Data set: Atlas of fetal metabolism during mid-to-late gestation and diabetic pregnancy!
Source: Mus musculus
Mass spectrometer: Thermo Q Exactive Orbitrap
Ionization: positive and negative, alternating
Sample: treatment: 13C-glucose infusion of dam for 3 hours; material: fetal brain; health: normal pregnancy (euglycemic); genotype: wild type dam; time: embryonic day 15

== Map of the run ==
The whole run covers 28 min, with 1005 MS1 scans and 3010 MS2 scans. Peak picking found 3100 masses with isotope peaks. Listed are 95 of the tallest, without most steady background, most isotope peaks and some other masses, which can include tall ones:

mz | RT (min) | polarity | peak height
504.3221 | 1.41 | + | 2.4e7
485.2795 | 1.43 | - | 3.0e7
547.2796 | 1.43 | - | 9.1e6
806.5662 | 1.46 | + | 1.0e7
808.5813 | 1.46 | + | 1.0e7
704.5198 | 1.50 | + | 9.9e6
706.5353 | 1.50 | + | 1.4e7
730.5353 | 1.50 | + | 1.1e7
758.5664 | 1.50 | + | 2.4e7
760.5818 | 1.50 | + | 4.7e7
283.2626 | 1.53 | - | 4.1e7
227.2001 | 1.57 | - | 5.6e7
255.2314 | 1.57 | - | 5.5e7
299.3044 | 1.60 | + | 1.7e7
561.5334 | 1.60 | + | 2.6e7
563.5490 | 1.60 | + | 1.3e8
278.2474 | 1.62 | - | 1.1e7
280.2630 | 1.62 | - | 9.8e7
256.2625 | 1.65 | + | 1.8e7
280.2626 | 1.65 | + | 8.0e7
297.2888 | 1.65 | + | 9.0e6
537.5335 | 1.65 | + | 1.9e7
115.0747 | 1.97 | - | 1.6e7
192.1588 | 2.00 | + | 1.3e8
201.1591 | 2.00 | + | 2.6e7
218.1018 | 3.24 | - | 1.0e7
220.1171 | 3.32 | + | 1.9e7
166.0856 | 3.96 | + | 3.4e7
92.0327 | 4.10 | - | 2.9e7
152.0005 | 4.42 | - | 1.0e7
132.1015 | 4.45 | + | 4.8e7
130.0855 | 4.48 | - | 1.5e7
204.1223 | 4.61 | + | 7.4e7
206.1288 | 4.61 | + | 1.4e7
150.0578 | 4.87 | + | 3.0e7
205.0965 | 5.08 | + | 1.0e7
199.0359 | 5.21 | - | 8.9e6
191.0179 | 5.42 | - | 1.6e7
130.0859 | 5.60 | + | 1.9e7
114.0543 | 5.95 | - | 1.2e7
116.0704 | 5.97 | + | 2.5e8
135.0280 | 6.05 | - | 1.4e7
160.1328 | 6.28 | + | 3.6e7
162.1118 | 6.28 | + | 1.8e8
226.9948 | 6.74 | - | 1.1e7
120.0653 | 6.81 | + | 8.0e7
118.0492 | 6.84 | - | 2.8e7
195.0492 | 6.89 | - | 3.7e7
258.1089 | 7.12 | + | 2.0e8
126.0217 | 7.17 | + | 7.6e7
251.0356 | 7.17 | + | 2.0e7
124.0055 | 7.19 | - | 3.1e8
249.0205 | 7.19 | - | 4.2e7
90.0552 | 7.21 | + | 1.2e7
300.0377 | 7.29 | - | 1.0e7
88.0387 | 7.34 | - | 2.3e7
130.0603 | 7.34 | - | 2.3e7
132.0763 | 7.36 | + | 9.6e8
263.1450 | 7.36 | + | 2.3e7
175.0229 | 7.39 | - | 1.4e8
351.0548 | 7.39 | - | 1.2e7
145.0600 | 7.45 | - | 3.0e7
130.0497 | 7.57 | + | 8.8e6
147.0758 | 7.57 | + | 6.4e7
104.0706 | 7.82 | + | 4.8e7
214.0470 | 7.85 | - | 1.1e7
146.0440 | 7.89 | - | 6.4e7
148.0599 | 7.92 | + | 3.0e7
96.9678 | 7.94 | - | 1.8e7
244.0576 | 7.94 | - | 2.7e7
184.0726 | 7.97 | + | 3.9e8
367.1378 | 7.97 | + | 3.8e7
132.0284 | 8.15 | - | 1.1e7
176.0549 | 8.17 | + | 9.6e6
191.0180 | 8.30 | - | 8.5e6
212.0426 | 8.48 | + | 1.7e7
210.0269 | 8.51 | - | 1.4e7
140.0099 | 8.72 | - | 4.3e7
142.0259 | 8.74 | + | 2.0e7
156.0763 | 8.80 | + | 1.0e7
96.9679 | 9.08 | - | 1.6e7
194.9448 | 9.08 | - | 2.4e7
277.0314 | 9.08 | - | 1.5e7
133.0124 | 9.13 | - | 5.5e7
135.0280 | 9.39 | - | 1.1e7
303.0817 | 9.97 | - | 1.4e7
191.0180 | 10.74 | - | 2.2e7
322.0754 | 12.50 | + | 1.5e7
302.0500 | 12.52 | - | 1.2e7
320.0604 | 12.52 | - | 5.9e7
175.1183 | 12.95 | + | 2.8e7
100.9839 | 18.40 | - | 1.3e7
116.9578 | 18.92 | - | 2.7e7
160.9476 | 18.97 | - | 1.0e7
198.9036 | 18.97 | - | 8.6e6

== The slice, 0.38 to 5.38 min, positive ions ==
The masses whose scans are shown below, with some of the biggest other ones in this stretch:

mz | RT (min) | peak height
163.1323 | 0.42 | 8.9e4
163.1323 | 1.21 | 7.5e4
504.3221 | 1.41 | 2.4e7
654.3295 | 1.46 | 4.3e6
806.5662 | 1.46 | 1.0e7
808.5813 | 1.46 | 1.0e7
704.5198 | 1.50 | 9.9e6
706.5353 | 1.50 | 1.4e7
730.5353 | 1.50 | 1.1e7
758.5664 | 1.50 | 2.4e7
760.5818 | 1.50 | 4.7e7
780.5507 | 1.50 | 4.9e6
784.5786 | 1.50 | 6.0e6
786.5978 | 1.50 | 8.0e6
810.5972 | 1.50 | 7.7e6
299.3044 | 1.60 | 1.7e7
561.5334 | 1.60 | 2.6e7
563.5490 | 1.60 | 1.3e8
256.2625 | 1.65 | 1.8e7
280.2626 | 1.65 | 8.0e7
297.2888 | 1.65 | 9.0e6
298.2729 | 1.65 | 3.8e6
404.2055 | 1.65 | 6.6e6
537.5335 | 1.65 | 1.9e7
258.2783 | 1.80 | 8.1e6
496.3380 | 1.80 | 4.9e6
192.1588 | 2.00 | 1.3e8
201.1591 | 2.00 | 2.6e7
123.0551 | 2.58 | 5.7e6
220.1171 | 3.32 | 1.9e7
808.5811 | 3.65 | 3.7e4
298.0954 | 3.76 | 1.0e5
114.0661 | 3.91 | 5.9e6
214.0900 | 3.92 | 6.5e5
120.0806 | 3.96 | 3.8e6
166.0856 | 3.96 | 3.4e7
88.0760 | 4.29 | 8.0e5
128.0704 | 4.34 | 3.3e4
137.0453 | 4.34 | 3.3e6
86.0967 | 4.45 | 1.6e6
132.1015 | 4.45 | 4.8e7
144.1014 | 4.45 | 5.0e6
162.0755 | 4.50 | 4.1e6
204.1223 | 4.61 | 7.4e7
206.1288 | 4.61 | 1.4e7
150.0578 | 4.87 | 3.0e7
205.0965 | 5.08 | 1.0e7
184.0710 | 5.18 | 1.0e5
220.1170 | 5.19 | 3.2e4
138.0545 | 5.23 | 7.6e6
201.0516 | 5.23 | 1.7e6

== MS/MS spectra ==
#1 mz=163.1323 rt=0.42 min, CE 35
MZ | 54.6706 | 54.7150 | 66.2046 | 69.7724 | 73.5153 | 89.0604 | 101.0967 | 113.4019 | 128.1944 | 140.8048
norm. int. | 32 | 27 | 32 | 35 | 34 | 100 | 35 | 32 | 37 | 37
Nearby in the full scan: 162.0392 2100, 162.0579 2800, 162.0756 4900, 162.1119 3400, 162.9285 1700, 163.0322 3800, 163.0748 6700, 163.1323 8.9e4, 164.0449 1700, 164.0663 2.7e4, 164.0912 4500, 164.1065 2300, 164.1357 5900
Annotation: The ion is C8H19O3+. Much of the strong signal is not assigned to this ion.

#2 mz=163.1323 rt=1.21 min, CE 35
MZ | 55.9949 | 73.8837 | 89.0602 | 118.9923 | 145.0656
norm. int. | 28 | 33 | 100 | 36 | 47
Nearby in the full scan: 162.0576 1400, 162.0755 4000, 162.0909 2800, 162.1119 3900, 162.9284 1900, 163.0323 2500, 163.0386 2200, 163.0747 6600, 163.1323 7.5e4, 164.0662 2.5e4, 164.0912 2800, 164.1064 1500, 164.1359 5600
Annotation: The ion is C8H19O3+.

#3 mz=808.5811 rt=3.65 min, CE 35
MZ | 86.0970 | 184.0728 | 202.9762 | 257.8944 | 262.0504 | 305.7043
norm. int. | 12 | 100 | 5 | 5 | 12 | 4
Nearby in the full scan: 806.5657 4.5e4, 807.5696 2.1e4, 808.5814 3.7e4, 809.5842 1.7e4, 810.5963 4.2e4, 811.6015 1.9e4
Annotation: Ion C46H83NO8P+, likely [M+H]+ of C46H82NO8P; structure open. Estimated probability 0.86. Class: Glycerophospholipids.
Fragment ions: 86.0970: C5H12N+; 184.0728: C5H15NO4P+

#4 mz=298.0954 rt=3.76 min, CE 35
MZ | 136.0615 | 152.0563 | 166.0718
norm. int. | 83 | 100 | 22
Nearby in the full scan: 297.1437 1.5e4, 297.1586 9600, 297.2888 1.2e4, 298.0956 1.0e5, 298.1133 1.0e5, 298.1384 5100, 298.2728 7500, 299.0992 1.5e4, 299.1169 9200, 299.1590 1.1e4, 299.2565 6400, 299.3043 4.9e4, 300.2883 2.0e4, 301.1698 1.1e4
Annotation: Tentatively 5'-methylthioadenosine, CSCC1OC(n2cnc3c(N)ncnc32)C(O)C1O (C11H15N5O3S, [M+H]+). This scan alone may not settle the call. Estimated probability 0.63. The spectrum may be mixed.
Chance of each structure for C11H15N5O3S [M+H]+: 5'-methylthioadenosine, CSCC1OC(n2cnc3c(N)ncnc32)C(O)C1O, p=0.63; other, p=0.37
Fragment ions: 136.0615: C5H6N5+; 152.0563: C5H6N5O+; 166.0718: C6H8N5O+

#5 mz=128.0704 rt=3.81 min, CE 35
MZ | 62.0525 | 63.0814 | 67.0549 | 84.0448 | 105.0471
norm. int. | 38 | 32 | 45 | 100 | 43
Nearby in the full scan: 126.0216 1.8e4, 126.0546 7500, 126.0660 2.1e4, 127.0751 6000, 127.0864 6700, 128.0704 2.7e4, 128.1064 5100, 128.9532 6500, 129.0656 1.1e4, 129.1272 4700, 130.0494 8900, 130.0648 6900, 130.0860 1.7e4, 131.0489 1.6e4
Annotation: Best ion formula, uncertain: C6H10NO2+. Estimated probability 0.83.
Fragment ions: 67.0549: C5H7+ (loss of CH3NO2); 84.0448: C4H6NO+ (loss of C2H4O)

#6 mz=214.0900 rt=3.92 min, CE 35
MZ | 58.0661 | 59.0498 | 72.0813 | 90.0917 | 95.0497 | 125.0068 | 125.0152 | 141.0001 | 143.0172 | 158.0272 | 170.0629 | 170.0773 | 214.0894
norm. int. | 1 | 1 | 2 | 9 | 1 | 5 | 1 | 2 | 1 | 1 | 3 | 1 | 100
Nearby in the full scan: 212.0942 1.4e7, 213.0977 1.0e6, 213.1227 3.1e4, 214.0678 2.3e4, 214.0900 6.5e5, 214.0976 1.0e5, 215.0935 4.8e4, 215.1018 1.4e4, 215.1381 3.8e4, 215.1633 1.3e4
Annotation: Best ion formula, uncertain: C7H18NO4S+. What was isolated is the M+2 isotope of that ion. Estimated probability 0.65.

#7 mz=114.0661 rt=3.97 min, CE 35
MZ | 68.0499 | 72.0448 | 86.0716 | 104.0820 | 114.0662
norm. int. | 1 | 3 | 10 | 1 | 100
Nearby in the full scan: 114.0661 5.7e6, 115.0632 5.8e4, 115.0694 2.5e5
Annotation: Likely Creatinine, CN1CC(=O)NC1=N (C4H7N3O, [M+H]+). Estimated probability 0.71.
Chance of each structure: Creatinine, CN1CC(=O)NC1=N as [M+H]+, p=0.71; Creatine, CN(CC(=O)O)C(=N)N as [M+H-H2O]+, p=0.05; other, p=0.24
Fragment ions: 72.0448: C3H6NO+ (loss of CH2N2); 86.0716: C3H8N3+ (loss of CO); 114.0662: C4H8N3O+ precursor

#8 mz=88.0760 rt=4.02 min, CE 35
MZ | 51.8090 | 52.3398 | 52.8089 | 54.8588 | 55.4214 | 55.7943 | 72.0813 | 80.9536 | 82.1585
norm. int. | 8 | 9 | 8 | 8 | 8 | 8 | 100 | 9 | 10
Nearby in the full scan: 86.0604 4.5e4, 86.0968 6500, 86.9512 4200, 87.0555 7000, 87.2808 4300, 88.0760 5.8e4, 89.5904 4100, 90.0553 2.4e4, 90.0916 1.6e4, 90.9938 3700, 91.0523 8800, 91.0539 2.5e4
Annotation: The ion is C4H10NO+. This scan alone may not settle the call.

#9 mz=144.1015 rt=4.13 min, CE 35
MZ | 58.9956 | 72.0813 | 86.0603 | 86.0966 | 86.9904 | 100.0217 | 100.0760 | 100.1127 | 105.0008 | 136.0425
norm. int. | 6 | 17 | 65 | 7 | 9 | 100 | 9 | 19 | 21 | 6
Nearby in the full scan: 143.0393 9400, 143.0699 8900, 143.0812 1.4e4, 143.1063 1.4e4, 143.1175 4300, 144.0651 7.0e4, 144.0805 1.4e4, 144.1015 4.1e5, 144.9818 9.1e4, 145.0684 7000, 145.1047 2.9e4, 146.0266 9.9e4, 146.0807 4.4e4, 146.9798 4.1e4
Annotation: The ion is C7H14NO2+. Much of the strong signal is not assigned to this ion.

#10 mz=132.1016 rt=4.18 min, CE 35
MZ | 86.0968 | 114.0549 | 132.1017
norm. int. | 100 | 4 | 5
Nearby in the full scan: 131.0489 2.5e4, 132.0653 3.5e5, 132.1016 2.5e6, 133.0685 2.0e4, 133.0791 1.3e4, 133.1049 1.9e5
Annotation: Ion C6H14NO2+, likely [M+H]+ of C6H13NO2; structure open. Estimated probability 0.70. Class: Carboxylic acids and derivatives.
Chance of each structure for C6H13NO2 [M+H]+: Isoleucine, CCC(C)C(N)C(=O)O, p=0.18; Leucine, CC(C)CC(N)C(=O)O, p=0.06; 2-(propylamino)propanoic acid, CCCNC(C)C(=O)O, p=0.03; other, p=0.73
Fragment ions: 86.0968: C5H12N+ (loss of CH2O2); 132.1017: C6H14NO2+ precursor

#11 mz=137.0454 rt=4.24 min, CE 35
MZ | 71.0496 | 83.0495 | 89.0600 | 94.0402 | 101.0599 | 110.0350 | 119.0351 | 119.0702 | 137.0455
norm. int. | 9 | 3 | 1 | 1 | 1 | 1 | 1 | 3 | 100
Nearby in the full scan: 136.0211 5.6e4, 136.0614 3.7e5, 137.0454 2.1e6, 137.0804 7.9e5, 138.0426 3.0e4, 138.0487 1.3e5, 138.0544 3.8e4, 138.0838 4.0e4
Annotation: The ion is C5H5N4O+.

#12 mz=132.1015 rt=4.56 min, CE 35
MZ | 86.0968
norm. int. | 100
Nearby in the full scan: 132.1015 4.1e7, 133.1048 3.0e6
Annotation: Ion C6H14NO2+, likely [M+H]+ of C6H13NO2; structure open. Estimated probability 0.72. Class: Carboxylic acids and derivatives.
Chance of each structure for C6H13NO2 [M+H]+: Leucine, CC(C)CC(N)C(=O)O, p=0.32; Isoleucine, CCC(C)C(N)C(=O)O, p=0.10; Norleucine, CCCCC(N)C(=O)O, p=0.04; other, p=0.54
Fragment ions: 86.0968: C5H12N+ (loss of CH2O2)

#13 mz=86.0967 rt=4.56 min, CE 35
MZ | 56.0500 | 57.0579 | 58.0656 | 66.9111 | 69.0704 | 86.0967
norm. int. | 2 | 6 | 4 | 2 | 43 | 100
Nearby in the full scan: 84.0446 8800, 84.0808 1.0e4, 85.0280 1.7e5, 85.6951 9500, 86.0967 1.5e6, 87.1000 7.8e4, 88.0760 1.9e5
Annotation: This mass peaks at the same time as that of scan 10, whose fragments include this mass, so it may be a piece broken off in the ion source. Going by this scan only: Ion C5H12N+, likely [M+H]+ of C5H11N; structure open. Estimated probability 0.82.
Fragment ions: 56.0500: C3H6N+ (loss of C2H6); 58.0656: C3H8N+ (loss of C2H4); 69.0704: C5H9+ (loss of NH3); 86.0967: C5H12N+ precursor

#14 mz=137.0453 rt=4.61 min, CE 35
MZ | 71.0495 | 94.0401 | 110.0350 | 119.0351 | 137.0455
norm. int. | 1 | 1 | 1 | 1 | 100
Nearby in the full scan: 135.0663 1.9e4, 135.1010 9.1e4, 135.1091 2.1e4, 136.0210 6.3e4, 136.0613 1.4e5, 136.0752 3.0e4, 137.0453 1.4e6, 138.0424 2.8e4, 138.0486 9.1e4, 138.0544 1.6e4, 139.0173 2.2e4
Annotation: Ion C5H5N4O+, likely [M+H]+ of C5H4N4O; structure open. Estimated probability 0.85.
Chance of each structure for C5H4N4O [M+H]+: Hypoxanthine, Oc1ncnc2nc[nH]c12, p=0.32; Allopurinol, Oc1ncnc2n[nH]cc12, p=0.08; 2-Hydroxypurine, O=c1ncc2[nH]cnc2[nH]1, p=0.05; other, p=0.55
Fragment ions: 94.0401: C4H4N3+ (loss of HNCO); 110.0350: C4H4N3O+ (loss of HCN); 119.0351: C5H3N4+ (loss of H2O); 137.0455: C5H5N4O+ precursor

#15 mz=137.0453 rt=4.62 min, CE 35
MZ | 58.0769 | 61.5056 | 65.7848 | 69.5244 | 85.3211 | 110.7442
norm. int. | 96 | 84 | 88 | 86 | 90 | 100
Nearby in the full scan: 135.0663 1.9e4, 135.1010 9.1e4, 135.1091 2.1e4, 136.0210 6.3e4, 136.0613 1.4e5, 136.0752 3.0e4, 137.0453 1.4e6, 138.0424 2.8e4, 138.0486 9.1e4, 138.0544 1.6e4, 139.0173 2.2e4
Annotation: The ion is C5H5N4O+. This scan alone may not settle the call. Much of the strong signal is not assigned to this ion.

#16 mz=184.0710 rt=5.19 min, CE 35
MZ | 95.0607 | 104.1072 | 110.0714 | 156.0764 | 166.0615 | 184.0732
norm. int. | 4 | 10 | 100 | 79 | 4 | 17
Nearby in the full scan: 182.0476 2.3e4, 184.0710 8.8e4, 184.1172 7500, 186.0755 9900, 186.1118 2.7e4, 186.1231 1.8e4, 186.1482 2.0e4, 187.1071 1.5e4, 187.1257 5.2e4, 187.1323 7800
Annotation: Likely 2-formamido-3-(1H-imidazol-5-yl)propanoic acid, O=CNC(Cc1cnc[nH]1)C(=O)O (C7H9N3O3, [M+H]+). Estimated probability 0.74. Class: Carboxylic acids and derivatives.
Chance of each structure for C7H9N3O3 [M+H]+: 2-formamido-3-(1H-imidazol-5-yl)propanoic acid, O=CNC(Cc1cnc[nH]1)C(=O)O, p=0.74; other, p=0.26
Fragment ions: 95.0607: C5H7N2+ (loss of C2H3NO3); 110.0714: C5H8N3+ histidine immonium; 156.0764: C6H10N3O2+ (loss of CO); 166.0615: C7H8N3O2+ (loss of H2O); 184.0732: C7H10N3O3+ precursor

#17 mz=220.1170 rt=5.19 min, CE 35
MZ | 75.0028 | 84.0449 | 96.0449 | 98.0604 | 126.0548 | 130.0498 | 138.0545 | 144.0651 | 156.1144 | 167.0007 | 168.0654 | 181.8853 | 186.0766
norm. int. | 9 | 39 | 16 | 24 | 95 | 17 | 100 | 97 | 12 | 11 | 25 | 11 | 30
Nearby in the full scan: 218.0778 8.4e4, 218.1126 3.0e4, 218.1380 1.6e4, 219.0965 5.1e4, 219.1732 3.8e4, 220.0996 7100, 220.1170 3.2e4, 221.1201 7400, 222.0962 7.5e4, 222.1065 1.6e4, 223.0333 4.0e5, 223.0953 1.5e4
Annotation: Ion C9H18NO5+, likely [M+H]+ of C9H17NO5; structure open. Estimated probability 0.79. Class: Organooxygen compounds.
Fragment ions: 84.0449: C4H6NO+; 96.0449: C5H6NO+; 98.0604: C5H8NO+; 126.0548: C6H8NO2+; 130.0498: C5H8NO3+ (loss of C4H10O2); 138.0545: C7H8NO2+; 144.0651: C6H10NO3+ (loss of C3H8O2); 168.0654: C8H10NO3+; 186.0766: C8H12NO4+

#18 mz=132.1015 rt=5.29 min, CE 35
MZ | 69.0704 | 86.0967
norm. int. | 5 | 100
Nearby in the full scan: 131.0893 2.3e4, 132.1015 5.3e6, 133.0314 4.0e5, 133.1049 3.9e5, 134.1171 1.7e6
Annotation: Ion C6H14NO2+, likely [M+H]+ of C6H13NO2; structure open. Estimated probability 0.82. Class: Carboxylic acids and derivatives.
Fragment ions: 69.0704: C5H9+ (loss of CH5NO2); 86.0967: C5H12N+ (loss of CH2O2)

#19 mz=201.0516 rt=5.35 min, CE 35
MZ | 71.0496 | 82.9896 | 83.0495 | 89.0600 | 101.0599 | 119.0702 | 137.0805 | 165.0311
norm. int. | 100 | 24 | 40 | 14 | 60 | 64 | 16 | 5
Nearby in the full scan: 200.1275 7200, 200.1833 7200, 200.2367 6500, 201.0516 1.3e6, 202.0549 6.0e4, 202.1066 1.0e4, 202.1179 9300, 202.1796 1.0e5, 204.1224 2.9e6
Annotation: Likely OCC(CO)(CO)COP(O)O (C5H13O6P, [M+H]+). Estimated probability 0.72.
Chance of each structure for C5H13O6P [M+H]+: OCC(CO)(CO)COP(O)O, p=0.72; other, p=0.28
Fragment ions: 71.0496: C4H7O+; 82.9896: H4O3P+; 83.0495: C5H7O+; 89.0600: C4H9O2+; 101.0599: C5H9O2+; 119.0702: C5H11O3+ (loss of H3O3P); 165.0311: C5H10O4P+ (loss of 2 H2O)

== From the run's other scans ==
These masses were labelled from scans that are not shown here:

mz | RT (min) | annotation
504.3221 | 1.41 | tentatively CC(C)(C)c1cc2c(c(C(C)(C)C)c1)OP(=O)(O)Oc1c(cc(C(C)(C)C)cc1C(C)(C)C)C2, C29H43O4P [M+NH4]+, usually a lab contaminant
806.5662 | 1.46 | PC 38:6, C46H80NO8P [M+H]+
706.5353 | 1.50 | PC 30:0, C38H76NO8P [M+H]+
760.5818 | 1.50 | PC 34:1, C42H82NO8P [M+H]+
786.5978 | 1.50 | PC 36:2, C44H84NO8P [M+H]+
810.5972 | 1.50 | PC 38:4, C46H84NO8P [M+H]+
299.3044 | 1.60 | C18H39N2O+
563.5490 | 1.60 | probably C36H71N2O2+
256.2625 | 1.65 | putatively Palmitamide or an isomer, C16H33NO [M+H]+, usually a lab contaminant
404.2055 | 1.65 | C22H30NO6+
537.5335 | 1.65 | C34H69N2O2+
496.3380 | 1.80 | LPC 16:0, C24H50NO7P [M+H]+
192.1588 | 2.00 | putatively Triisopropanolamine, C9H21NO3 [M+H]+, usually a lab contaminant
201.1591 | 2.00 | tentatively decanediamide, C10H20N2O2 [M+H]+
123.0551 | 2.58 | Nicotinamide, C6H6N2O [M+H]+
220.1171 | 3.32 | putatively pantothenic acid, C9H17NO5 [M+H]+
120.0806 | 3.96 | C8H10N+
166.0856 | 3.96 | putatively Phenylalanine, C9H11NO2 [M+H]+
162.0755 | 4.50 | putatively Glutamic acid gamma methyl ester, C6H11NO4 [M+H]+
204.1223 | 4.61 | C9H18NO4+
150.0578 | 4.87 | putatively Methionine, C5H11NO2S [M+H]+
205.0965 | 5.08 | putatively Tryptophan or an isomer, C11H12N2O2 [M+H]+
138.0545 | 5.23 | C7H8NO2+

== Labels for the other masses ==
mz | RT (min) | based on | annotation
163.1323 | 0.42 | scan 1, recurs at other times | probably C8H19O3+ (the spectrum may be mixed) (perhaps background, or a peak's tail)
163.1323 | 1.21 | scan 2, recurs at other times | probably C8H19O3+ (perhaps background, or a peak's tail)
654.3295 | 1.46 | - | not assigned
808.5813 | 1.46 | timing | probably [M+Na]+ of the molecule that gives 786.5978 (PC 36:2)
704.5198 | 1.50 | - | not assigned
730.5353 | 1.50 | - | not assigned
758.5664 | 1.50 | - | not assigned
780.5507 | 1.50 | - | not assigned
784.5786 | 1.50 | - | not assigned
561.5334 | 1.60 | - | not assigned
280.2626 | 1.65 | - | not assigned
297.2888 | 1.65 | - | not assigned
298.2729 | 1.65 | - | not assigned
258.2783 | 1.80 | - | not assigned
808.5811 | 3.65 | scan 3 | probably C46H82NO8P [M+H]+
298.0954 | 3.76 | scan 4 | tentatively 5'-methylthioadenosine, C11H15N5O3S [M+H]+ (the spectrum may be mixed)
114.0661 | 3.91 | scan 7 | likely Creatinine, C4H7N3O [M+H]+
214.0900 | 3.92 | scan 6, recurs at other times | perhaps an isotope peak of C7H18NO4S+ (perhaps background, or a peak's tail)
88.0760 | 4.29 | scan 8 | probably C4H10NO+
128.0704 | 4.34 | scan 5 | tentatively C6H10NO2+
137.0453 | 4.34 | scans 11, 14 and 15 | probably C5H4N4O [M+H]+
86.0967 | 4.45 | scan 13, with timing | C5H12N+, probably an in-source fragment of the molecule that gives 132.1015 (C6H13NO2)
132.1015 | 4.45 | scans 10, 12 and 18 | probably C6H13NO2 [M+H]+
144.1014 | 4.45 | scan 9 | probably C7H14NO2+ (the spectrum may be mixed)
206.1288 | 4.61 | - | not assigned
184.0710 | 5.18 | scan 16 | likely 2-formamido-3-(1H-imidazol-5-yl)propanoic acid, C7H9N3O3 [M+H]+
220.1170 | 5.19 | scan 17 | probably C9H17NO5 [M+H]+
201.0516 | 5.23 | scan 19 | likely OCC(CO)(CO)COP(O)O, C5H13O6P [M+H]+, usually a lab contaminant

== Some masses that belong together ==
- At 1.50 min, 2 masses probably come from one molecule, PC 36:2 (C44H84NO8P): 786.5978 [M+H]+ and 808.5813 [M+Na]+.
- At 4.45 min, 2 masses probably come from one molecule, C6H13NO2: 132.1015 [M+H]+ and 86.0967 fragment.